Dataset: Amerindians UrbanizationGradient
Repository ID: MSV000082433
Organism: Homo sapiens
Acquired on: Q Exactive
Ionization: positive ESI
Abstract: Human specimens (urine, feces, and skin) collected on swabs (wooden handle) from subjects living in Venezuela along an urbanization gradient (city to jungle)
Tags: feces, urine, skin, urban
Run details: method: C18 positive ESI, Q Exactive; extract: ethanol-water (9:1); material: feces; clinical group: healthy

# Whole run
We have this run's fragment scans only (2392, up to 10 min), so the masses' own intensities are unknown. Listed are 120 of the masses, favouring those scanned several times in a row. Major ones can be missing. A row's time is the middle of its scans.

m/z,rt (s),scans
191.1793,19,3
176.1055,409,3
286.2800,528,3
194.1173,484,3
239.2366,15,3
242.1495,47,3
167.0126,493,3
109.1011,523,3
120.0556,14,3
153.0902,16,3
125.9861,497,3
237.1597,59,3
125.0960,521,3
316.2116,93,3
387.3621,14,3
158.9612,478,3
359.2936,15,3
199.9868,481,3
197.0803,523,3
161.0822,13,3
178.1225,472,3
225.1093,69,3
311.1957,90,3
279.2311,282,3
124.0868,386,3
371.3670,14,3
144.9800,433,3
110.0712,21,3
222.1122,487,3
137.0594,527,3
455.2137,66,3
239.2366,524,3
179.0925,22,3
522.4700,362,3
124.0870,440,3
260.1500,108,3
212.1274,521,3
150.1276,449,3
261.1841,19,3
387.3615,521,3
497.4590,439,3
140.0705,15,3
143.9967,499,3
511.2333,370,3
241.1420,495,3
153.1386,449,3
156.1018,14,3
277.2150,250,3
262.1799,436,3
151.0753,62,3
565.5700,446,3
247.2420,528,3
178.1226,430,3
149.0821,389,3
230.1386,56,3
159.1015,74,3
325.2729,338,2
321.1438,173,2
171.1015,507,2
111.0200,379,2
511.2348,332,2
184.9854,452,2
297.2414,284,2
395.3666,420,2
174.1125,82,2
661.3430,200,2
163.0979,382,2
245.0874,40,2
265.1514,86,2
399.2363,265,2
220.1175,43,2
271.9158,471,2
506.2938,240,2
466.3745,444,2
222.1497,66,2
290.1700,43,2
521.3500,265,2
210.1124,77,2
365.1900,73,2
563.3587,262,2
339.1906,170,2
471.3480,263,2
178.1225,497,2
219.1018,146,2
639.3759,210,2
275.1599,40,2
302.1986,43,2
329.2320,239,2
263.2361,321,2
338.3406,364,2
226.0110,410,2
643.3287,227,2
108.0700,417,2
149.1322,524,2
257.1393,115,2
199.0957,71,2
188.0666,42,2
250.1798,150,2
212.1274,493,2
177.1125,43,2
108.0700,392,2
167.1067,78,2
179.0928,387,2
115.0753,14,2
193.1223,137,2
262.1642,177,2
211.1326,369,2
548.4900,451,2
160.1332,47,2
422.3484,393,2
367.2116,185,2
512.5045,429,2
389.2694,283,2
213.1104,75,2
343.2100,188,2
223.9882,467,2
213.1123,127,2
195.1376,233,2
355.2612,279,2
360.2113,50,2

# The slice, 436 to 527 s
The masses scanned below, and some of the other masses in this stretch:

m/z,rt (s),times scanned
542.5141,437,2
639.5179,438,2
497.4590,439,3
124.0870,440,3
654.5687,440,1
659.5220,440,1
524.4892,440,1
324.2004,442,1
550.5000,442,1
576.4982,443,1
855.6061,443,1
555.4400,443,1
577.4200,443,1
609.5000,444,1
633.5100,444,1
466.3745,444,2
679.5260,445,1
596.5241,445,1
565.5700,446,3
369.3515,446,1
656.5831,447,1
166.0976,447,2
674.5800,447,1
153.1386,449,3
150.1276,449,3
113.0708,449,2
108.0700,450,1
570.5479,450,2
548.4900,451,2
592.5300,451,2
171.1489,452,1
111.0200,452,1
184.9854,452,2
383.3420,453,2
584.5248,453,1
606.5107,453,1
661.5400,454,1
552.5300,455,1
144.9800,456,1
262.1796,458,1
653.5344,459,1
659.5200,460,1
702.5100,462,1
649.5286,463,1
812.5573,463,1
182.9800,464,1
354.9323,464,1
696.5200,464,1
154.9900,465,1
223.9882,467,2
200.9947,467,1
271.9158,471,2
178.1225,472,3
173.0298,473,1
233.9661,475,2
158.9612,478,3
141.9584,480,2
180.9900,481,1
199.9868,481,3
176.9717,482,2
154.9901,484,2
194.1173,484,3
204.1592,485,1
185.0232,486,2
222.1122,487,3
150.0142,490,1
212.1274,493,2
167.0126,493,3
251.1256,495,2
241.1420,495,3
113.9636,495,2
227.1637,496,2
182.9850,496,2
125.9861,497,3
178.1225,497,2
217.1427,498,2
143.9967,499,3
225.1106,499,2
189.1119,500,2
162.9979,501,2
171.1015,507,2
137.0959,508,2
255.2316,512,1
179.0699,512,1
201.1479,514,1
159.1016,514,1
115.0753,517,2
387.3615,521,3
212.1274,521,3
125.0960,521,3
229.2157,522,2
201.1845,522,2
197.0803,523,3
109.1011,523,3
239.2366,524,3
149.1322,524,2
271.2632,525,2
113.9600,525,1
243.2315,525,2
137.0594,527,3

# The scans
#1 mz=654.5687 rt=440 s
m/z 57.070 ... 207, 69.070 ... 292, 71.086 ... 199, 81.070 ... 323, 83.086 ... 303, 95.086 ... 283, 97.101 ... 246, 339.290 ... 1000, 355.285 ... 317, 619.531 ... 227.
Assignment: The ion is C39H76NO6+.
Assigned peaks: m/z 619.531 C39H71O5+ (loss of H2O + NH3); m/z 355.285 C21H39O4+; m/z 339.290 C21H39O3+; m/z 97.101 C7H13+; m/z 95.086 C7H11+; m/z 83.086 C6H11+; m/z 81.070 C6H9+; m/z 71.086 C5H11+; m/z 69.070 C5H9+; m/z 57.070 C4H9+

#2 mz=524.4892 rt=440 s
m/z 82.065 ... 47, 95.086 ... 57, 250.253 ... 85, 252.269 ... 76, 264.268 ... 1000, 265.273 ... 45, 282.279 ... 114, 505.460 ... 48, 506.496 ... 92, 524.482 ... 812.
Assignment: Low-mass fragments fit 95.086 C7H11+.

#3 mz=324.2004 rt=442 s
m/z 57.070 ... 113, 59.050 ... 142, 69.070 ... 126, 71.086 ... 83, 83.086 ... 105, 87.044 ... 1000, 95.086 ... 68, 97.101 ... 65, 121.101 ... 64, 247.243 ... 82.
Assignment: Best ion formula, uncertain: C14H30NO7+. This scan alone may not settle the call.
Assigned peaks: m/z 97.101 C7H13+; m/z 95.086 C7H11+; m/z 87.044 C4H7O2+; m/z 83.086 C6H11+; m/z 71.086 C5H11+; m/z 69.070 C5H9+; m/z 59.050 C3H7O+; m/z 57.070 C4H9+

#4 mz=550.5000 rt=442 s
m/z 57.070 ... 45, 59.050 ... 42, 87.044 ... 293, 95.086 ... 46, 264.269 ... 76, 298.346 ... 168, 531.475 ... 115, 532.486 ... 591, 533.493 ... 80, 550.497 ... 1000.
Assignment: Low-mass fragments fit 95.086 C7H11+, 87.044 C4H7O2+, 59.050 C3H7O+, 57.070 C4H9+.

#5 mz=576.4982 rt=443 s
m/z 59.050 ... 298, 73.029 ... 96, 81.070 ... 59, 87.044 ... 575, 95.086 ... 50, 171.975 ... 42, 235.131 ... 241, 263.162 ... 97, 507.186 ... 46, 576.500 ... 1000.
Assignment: Likely the lipid Cer 34:1;O3 (C34H67NO4, [M+Na]+). Another ion of the same compound would help confirm this.
Assigned peaks: m/z 576.500 C34H67NNaO4+ precursor; m/z 263.162 C14H24NaO3+; m/z 235.131 C12H20NaO3+; m/z 95.086 C7H11+; m/z 87.044 C4H7O2+; m/z 81.070 C6H9+; m/z 73.029 C3H5O2+; m/z 59.050 C3H7O+

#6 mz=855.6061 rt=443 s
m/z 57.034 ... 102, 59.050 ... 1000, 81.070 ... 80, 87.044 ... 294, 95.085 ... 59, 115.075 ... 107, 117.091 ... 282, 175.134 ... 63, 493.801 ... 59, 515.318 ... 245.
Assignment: Low-mass fragments fit 95.085 C7H11+, 87.044 C4H7O2+, 81.070 C6H9+, 59.050 C3H7O+, 57.034 C3H5O+.

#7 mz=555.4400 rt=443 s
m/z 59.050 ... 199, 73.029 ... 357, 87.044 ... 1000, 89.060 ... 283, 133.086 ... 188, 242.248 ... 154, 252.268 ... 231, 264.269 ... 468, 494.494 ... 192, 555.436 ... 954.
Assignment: Low-mass fragments fit 89.060 C4H9O2+, 87.044 C4H7O2+, 73.029 C3H5O2+, 59.050 C3H7O+. Commonly read as 89.060 (polyethylene glycol unit), though other structures fit.

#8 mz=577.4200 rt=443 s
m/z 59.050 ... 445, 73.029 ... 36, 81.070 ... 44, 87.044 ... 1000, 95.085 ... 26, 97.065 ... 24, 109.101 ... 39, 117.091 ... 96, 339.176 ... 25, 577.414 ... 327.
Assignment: Low-mass fragments fit 87.044 C4H7O2+, 59.050 C3H7O+. Candidate ion formulas, none certain: C33H57N2O6+ 0.32.

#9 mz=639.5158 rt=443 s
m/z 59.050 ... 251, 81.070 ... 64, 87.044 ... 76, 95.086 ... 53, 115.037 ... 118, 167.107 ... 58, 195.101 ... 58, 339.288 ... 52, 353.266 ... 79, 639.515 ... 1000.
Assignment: Low-mass fragments fit 95.086 C7H11+, 87.044 C4H7O2+, 81.070 C6H9+, 59.050 C3H7O+.

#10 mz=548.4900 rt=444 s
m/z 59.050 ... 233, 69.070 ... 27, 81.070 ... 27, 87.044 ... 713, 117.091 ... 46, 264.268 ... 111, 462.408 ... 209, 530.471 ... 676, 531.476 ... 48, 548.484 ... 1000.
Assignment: Low-mass fragments fit 87.044 C4H7O2+, 59.050 C3H7O+.

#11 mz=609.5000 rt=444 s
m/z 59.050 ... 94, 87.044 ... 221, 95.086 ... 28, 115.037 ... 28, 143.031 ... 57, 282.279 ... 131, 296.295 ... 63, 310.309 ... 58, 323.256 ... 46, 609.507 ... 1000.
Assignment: Low-mass fragments fit 95.086 C7H11+, 87.044 C4H7O2+, 59.050 C3H7O+.

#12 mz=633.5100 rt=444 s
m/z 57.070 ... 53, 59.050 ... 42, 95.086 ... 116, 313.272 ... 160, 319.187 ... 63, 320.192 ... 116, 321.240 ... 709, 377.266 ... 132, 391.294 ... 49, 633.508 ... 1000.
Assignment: Best ion formula, uncertain: C37H70NaO6+.
Assigned peaks: m/z 633.508 C37H70NaO6+ precursor; m/z 377.266 C21H38NaO4+; m/z 321.240 C18H34NaO3+; m/z 319.187 C17H28NaO4+; m/z 313.272 C19H37O3+; m/z 95.086 C7H11+; m/z 59.050 C3H7O+; m/z 57.070 C4H9+

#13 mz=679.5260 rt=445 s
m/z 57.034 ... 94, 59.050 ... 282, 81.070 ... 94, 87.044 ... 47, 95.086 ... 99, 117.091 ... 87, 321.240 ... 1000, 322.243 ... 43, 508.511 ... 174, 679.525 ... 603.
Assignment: Best ion formula, uncertain: C42H72NaO5+. Another ion of the same compound would help confirm this.
Assigned peaks: m/z 679.525 C42H72NaO5+ precursor; m/z 117.091 C6H13O2+; m/z 95.086 C7H11+; m/z 87.044 C4H7O2+; m/z 81.070 C6H9+; m/z 59.050 C3H7O+; m/z 57.034 C3H5O+

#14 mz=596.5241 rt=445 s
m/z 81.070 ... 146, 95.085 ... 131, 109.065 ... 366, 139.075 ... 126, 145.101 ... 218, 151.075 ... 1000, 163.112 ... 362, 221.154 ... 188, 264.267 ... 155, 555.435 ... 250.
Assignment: Likely formula C36H69NO5 ([M+H]+, ion C36H70NO5+). Likely class: Sphingolipids. This scan alone may not settle the call.
Candidates for C36H69NO5 [M+H]+, with the chance of each: 6% CCCCCCCCCCCCCC=CC(O)C(CO)NC(=O)CCCCCCCCCCCCCCCOC(C)=O; 3% CCCCCCCCCCCCCC=CC(O)C(COC(C)=O)NC(=O)C(O)CCCCCCCCCCCCCC (in silico); 91% not listed
Assigned peaks: m/z 264.267 C18H34N+; m/z 221.154 C14H21O2+; m/z 163.112 C11H15O+; m/z 151.075 C9H11O2+; m/z 145.101 C11H13+; m/z 139.075 C8H11O2+; m/z 109.065 C7H9O+; m/z 95.085 C7H11+; m/z 81.070 C6H9+

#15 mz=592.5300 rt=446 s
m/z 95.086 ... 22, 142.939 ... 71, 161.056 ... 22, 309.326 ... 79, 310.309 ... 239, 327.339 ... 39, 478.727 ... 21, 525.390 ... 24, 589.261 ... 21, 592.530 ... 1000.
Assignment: Likely the lipid Cer 35:0;O3 (C35H71NO4, [M+Na]+). Another ion of the same compound would help confirm this.
Assigned peaks: m/z 592.530 C35H71NNaO4+ precursor; m/z 310.309 C20H40NO+; m/z 95.086 C7H11+

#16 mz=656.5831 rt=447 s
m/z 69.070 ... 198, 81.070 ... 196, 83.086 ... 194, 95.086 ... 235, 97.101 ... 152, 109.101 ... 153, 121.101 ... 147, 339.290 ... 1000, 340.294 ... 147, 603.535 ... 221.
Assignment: Best ion formula, uncertain: C39H78NO6+. Another ion of the same compound would help confirm this.
Assigned peaks: m/z 603.535 C39H71O4+ (loss of 2 H2O + NH3); m/z 339.290 C21H39O3+; m/z 109.101 C8H13+; m/z 97.101 C7H13+; m/z 95.086 C7H11+; m/z 83.086 C6H11+; m/z 81.070 C6H9+; m/z 69.070 C5H9+

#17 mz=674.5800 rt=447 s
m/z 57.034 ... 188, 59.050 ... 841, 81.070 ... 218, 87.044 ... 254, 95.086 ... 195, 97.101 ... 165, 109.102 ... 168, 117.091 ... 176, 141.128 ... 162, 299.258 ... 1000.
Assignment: Low-mass fragments fit 109.102 C8H13+, 97.101 C7H13+, 95.086 C7H11+, 87.044 C4H7O2+, 81.070 C6H9+, 59.050 C3H7O+, 57.034 C3H5O+. Candidate ion formulas, none certain: C41H76N3O4+ 0.12.

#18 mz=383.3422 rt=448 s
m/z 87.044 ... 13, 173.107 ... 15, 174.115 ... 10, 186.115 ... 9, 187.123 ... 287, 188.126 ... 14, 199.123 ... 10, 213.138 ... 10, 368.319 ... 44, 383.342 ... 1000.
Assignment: Best ion formula, uncertain: C26H43N2+.
Assigned peaks: m/z 383.342 C26H43N2+ precursor; m/z 368.319 C25H40N2+•; m/z 187.123 C12H15N2+ (loss of C14H28); m/z 173.107 C11H13N2+

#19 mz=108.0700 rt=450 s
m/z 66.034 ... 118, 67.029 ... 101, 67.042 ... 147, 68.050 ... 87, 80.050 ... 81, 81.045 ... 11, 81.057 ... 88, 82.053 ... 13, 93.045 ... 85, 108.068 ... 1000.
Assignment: Low-mass fragments fit 81.045 C4H5N2+, 80.050 C5H6N+, 68.050 C4H6N+, 67.029 C3H3N2+, 66.034 C4H4N+.

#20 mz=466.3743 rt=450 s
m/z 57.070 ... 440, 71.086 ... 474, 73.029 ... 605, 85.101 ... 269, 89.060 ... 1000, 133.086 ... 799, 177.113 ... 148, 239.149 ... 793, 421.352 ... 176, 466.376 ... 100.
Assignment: Likely formula C24H48O7 ([M+NH4]+, ion C24H52NO7+). Likely class: Carboxylic acids and derivatives.
Candidates for C24H48O7 [M+NH4]+, with the chance of each: 7% CCCCCCCCCCCCCC(=O)OCCOCCOCCOCCOCCO; 7% CCCCCCCCCCCCCOCCOCCOCCOCCOCCOC=O (in silico); 4% CCCCCCCCCCCCOCCOCCOCCOCCOCCOC(C)=O; 82% not listed
Assigned peaks: m/z 466.376 C24H52NO7+ precursor; m/z 421.352 C23H49O6+ (loss of CH3NO); m/z 239.149 C10H23O6+; m/z 85.101 C6H13+; m/z 73.029 C3H5O2+; m/z 71.086 C5H11+; m/z 57.070 C4H9+

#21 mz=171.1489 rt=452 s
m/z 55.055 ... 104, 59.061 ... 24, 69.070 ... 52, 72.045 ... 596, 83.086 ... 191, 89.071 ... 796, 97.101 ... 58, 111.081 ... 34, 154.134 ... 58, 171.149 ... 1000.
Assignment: Likely formula C9H18N2O ([M+H]+, ion C9H19N2O+).
Candidates for C9H18N2O [M+H]+, with the chance of each: 28% 3-Cyclohexyl-1,1-dimethylurea, CN(C)C(=O)NC1CCCCC1; 72% not listed
Assigned peaks: m/z 171.149 C9H19N2O+ precursor; m/z 111.081 C7H11O+ (loss of C2H8N2); m/z 97.101 C7H13+ (loss of C2H6N2O); m/z 89.071 C3H9N2O+ (loss of C6H10); m/z 83.086 C6H11+ (loss of C3H8N2O); m/z 72.045 C3H6NO+ (loss of C6H13N); m/z 69.070 C5H9+ (loss of C4H10N2O); m/z 55.055 C4H7+ (loss of C5H12N2O)

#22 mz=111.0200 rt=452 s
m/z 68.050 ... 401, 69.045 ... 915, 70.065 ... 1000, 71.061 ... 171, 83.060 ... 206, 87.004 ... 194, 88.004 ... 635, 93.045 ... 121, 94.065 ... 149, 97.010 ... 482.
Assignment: Unassigned.

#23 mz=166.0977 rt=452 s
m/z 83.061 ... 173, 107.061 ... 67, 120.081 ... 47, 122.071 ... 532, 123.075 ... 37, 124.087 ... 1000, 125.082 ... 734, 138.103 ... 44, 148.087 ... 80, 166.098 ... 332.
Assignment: Likely formula C8H11N3O ([M+H]+, ion C8H12N3O+).
Candidates for C8H11N3O [M+H]+, with the chance of each: 5% N-[(2-methylpyrimidin-4-yl)methyl]acetamide, CC(=O)NCc1ccnc(C)n1; 5% CC(=O)Cc1cnc(C)nc1N (in silico); 3% Cc1ncc(CCC=O)c(N)n1 (in silico); 87% not listed
Assigned peaks: m/z 166.098 C8H12N3O+ precursor; m/z 148.087 C8H10N3+ (loss of H2O); m/z 138.103 C7H12N3+ (loss of CO); m/z 124.087 C6H10N3+ (loss of C2H2O); m/z 122.071 C6H8N3+ (loss of C2H4O); m/z 107.061 C6H7N2+ (loss of C2H5NO); m/z 83.061 C4H7N2+ (loss of C4H5NO)

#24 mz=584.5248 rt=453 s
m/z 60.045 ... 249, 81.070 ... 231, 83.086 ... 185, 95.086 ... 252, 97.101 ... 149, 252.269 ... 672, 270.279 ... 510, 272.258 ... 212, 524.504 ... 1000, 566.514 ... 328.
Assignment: Likely formula C35H69NO5 ([M+H]+, ion C35H70NO5+).
Assigned peaks: m/z 566.514 C35H68NO4+ (loss of H2O); m/z 524.504 C33H66NO3+ (loss of C2H4O2); m/z 272.258 C16H34NO2+; m/z 270.279 C17H36NO+; m/z 252.269 C17H34N+; m/z 97.101 C7H13+; m/z 95.086 C7H11+; m/z 83.086 C6H11+; m/z 81.070 C6H9+; m/z 60.045 C2H6NO+

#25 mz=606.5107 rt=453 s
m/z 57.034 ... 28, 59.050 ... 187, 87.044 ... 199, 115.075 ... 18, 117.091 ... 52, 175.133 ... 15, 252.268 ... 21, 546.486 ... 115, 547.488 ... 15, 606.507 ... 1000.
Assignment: Comes out with scan 24, and together they fit one molecule, C35H69NO5, as [M+H]+ there and [M+Na]+ here. So this ion is probably C35H69NNaO5+.
Assigned peaks: m/z 606.507 C35H69NNaO5+ precursor; m/z 546.486 C33H65NNaO3+ (loss of C2H4O2); m/z 252.268 C17H34N+; m/z 175.133 C9H19O3+; m/z 117.091 C6H13O2+; m/z 115.075 C6H11O2+; m/z 87.044 C4H7O2+; m/z 59.050 C3H7O+; m/z 57.034 C3H5O+

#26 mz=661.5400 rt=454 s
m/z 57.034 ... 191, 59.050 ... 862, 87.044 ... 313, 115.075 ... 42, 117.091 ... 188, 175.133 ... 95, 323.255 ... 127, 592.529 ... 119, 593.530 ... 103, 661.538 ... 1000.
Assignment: Best ion formula, uncertain: C39H74NaO6+. This scan alone may not settle the call.
Assigned peaks: m/z 661.538 C39H74NaO6+ precursor; m/z 323.255 C18H36NaO3+; m/z 175.133 C9H19O3+; m/z 117.091 C6H13O2+; m/z 115.075 C6H11O2+; m/z 87.044 C4H7O2+; m/z 59.050 C3H7O+; m/z 57.034 C3H5O+

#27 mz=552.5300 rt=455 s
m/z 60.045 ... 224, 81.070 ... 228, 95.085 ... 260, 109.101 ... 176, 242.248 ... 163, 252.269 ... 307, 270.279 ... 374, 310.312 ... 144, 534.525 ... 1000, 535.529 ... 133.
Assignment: A weak lead: Cer 35:1;O2, C35H69NO3, [M+H]+.
Assigned peaks: m/z 534.525 C35H68NO2+ (loss of H2O); m/z 310.312 C20H40NO+; m/z 270.279 C17H36NO+; m/z 252.269 C17H34N+; m/z 242.248 C15H32NO+; m/z 109.101 C8H13+; m/z 95.085 C7H11+; m/z 81.070 C6H9+; m/z 60.045 C2H6NO+

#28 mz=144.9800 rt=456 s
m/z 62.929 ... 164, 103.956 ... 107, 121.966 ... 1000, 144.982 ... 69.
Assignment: Likely inorganic or metal-containing ion. This scan alone may not settle the call.

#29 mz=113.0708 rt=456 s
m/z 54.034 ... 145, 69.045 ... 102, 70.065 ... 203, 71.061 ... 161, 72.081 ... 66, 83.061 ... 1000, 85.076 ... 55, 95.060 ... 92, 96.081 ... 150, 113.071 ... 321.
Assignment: Likely formula C5H8N2O ([M+H]+, ion C5H9N2O+).
Assigned peaks: m/z 113.071 C5H9N2O+ precursor; m/z 95.060 C5H7N2+ (loss of H2O); m/z 85.076 C4H9N2+ (loss of CO); m/z 83.061 C4H7N2+ (loss of CH2O); m/z 71.061 C3H7N2+ (loss of C2H2O); m/z 70.065 C4H8N+ (loss of HNCO); m/z 69.045 C3H5N2+ (loss of C2H4O); m/z 54.034 C3H4N+ (loss of C2H5NO)

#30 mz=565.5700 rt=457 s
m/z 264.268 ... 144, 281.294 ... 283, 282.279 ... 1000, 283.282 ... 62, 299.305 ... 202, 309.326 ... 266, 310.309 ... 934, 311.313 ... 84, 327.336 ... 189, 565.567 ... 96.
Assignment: Likely N-[2-(hexadecanoylamino)ethyl]octadecanamide, CCCCCCCCCCCCCCCCCC(=O)NCCNC(=O)CCCCCCCCCCCCCCC or a close isomer (C36H72N2O2, [M+H]+). Likely class: Fatty Acyls.
Assigned peaks: m/z 565.567 C36H73N2O2+ precursor; m/z 327.336 C20H43N2O+; m/z 310.309 C20H40NO+; m/z 309.326 C20H41N2+; m/z 299.305 C18H39N2O+; m/z 282.279 C18H36NO+; m/z 281.294 C18H37N2+; m/z 264.268 C18H34N+

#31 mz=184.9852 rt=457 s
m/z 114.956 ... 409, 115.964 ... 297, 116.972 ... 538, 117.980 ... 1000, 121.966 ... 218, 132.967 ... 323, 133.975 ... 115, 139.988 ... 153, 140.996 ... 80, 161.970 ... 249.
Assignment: Likely inorganic or metal-containing ion.

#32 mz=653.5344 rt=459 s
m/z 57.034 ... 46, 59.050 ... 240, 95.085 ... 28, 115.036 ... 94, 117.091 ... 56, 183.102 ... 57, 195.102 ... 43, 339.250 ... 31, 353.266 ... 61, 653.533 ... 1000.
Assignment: Low-mass fragments fit 95.085 C7H11+, 59.050 C3H7O+, 57.034 C3H5O+.

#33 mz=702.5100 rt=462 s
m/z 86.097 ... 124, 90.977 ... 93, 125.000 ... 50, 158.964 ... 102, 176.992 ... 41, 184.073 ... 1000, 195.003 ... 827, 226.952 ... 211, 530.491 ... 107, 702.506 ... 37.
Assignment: PC 30:2, C38H72NO8P, [M+H]+; phosphatidylcholine by its class-specific fragments.
Assigned peaks: m/z 702.506 C38H73NO8P+ precursor; m/z 184.073 C5H15NO4P+; m/z 125.000 C2H6O4P+; m/z 86.097 C5H12N+

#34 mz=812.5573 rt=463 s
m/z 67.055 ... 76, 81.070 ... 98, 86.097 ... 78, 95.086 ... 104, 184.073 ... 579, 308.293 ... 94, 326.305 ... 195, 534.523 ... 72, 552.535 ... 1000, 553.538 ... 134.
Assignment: Likely formula C41H82NO12P ([M+H]+, ion C41H83NO12P+).
Assigned peaks: m/z 552.535 C35H70NO3+; m/z 534.523 C35H68NO2+; m/z 326.305 C20H40NO2+; m/z 308.293 C20H38NO+; m/z 184.073 C5H15NO4P+; m/z 95.086 C7H11+; m/z 86.097 C5H12N+; m/z 81.070 C6H9+; m/z 67.055 C5H7+

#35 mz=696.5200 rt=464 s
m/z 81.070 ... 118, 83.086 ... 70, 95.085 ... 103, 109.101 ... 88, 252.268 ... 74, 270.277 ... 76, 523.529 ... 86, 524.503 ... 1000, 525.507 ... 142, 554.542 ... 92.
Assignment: Low-mass fragments fit 109.101 C8H13+, 95.085 C7H11+, 83.086 C6H11+, 81.070 C6H9+.

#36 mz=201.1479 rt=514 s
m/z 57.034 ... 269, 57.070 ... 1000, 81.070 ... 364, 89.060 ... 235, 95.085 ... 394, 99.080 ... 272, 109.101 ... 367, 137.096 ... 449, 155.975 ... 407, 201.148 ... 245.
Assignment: Low-mass fragments fit 109.101 C8H13+, 95.085 C7H11+, 89.060 C4H9O2+, 81.070 C6H9+, 57.070 C4H9+, 57.034 C3H5O+. Commonly read as 89.060 (polyethylene glycol unit), though other structures fit.

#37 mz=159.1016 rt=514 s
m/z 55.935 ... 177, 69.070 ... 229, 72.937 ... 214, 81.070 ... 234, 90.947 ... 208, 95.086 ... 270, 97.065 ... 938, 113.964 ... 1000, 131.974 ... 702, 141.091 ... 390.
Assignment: Likely formula C8H14O3 ([M+H]+, ion C8H15O3+).

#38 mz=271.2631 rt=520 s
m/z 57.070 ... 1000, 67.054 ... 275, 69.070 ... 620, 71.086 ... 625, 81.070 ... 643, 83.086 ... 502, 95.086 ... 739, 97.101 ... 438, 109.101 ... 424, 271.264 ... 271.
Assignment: Likely formula C17H34O2 ([M+H]+, ion C17H35O2+).
Candidates for C17H34O2 [M+H]+, with the chance of each: 29% Methyl hexadecanoate, CCCCCCCCCCCCCCCC(=O)OC; 71% not listed
Assigned peaks: m/z 271.264 C17H35O2+ precursor; m/z 109.101 C8H13+; m/z 97.101 C7H13+ (loss of C10H22O2); m/z 95.086 C7H11+; m/z 83.086 C6H11+ (loss of C11H24O2); m/z 81.070 C6H9+; m/z 71.086 C5H11+; m/z 69.070 C5H9+; m/z 67.054 C5H7+; m/z 57.070 C4H9+

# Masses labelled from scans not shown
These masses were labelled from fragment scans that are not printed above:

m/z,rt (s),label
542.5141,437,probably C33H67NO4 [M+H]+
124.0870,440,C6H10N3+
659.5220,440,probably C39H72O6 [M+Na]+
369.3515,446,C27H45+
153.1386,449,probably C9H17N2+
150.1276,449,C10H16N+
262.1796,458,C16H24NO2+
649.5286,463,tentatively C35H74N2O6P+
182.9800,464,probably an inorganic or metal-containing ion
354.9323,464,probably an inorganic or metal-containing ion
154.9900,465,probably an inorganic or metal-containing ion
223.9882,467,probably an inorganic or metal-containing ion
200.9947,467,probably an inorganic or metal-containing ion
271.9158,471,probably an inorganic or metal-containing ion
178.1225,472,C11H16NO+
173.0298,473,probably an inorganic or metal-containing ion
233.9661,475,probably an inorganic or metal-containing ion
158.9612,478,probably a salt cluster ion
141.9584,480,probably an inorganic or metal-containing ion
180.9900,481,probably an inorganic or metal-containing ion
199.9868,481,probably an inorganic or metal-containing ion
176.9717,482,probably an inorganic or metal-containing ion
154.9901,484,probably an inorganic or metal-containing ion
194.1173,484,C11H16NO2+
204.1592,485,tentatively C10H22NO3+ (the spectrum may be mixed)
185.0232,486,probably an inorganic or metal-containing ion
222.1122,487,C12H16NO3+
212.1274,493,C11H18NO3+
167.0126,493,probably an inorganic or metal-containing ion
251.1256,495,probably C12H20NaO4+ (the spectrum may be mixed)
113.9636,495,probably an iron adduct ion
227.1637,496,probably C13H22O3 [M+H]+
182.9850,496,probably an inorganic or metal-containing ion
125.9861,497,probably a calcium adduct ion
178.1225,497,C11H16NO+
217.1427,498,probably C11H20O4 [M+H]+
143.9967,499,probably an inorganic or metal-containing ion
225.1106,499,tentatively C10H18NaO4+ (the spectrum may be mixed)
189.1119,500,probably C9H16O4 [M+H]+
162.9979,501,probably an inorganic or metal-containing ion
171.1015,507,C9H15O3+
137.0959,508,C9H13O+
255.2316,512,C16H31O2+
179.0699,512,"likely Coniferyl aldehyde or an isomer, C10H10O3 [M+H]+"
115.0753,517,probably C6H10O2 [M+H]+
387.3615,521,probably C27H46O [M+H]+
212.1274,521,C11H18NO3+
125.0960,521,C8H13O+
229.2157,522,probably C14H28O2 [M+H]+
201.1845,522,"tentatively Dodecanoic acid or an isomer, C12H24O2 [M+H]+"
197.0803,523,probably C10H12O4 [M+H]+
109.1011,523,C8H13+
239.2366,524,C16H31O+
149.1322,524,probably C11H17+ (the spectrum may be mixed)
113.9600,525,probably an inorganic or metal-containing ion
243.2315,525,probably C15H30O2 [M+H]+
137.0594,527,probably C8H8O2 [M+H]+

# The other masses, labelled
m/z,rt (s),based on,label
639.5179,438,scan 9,no label
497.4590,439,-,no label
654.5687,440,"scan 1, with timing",probably [M+NH4]+ of the molecule that gives 659.5220 (C39H72O6)
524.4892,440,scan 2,no label
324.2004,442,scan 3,tentatively C14H30NO7+
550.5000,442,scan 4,no label
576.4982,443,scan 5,"likely Cer 34:1;O3, C34H67NO4 [M+Na]+"
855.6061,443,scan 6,no label
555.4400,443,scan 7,no label
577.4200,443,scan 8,no label
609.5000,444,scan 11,no label
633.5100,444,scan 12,tentatively C37H70NaO6+
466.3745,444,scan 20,probably C24H48O7 [M+NH4]+
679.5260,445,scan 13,tentatively C42H72NaO5+
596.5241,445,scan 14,probably C36H69NO5 [M+H]+
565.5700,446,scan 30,"likely N-[2-(hexadecanoylamino)ethyl]octadecanamide or an isomer, C36H72N2O2 [M+H]+, usually a lab contaminant"
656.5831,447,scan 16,tentatively C39H78NO6+
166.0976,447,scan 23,probably C8H11N3O [M+H]+
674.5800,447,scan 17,no label
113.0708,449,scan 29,probably C5H8N2O [M+H]+
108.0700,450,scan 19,no label
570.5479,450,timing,probably [M+H]+ of the molecule that gives 592.5300 (likely Cer 35:0;O3)
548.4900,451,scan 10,no label
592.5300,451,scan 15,"likely Cer 35:0;O3, C35H71NO4 [M+Na]+"
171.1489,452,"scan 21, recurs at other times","probably C9H18N2O [M+H]+ (perhaps background, or a peak's tail)"
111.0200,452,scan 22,no label
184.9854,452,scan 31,probably an inorganic or metal-containing ion
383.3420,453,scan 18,tentatively C26H43N2+
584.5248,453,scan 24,probably C35H69NO5 [M+H]+
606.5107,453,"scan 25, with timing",probably [M+Na]+ of the molecule that gives 584.5248 (C35H69NO5)
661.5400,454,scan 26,tentatively C39H74NaO6+
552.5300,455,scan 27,"tentatively Cer 35:1;O2, C35H69NO3 [M+H]+"
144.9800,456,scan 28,probably an inorganic or metal-containing ion
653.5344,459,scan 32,no label
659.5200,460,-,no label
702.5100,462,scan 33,"PC 30:2, C38H72NO8P [M+H]+"
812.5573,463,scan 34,probably C41H82NO12P [M+H]+
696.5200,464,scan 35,no label
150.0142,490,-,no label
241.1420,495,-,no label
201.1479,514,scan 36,no label
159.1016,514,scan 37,probably C8H14O3 [M+H]+
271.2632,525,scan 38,probably C17H34O2 [M+H]+

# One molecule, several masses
- At 440 s, 2 masses probably come from one molecule, C39H72O6: 659.5220 [M+Na]+ and 654.5687 [M+NH4]+.
- At 451 s, 2 masses probably come from one molecule, likely Cer 35:0;O3 (C35H71NO4): 592.5300 [M+Na]+ and 570.5479 [M+H]+.
- At 453 s, 2 masses probably come from one molecule, C35H69NO5: 584.5248 [M+H]+ and 606.5107 [M+Na]+.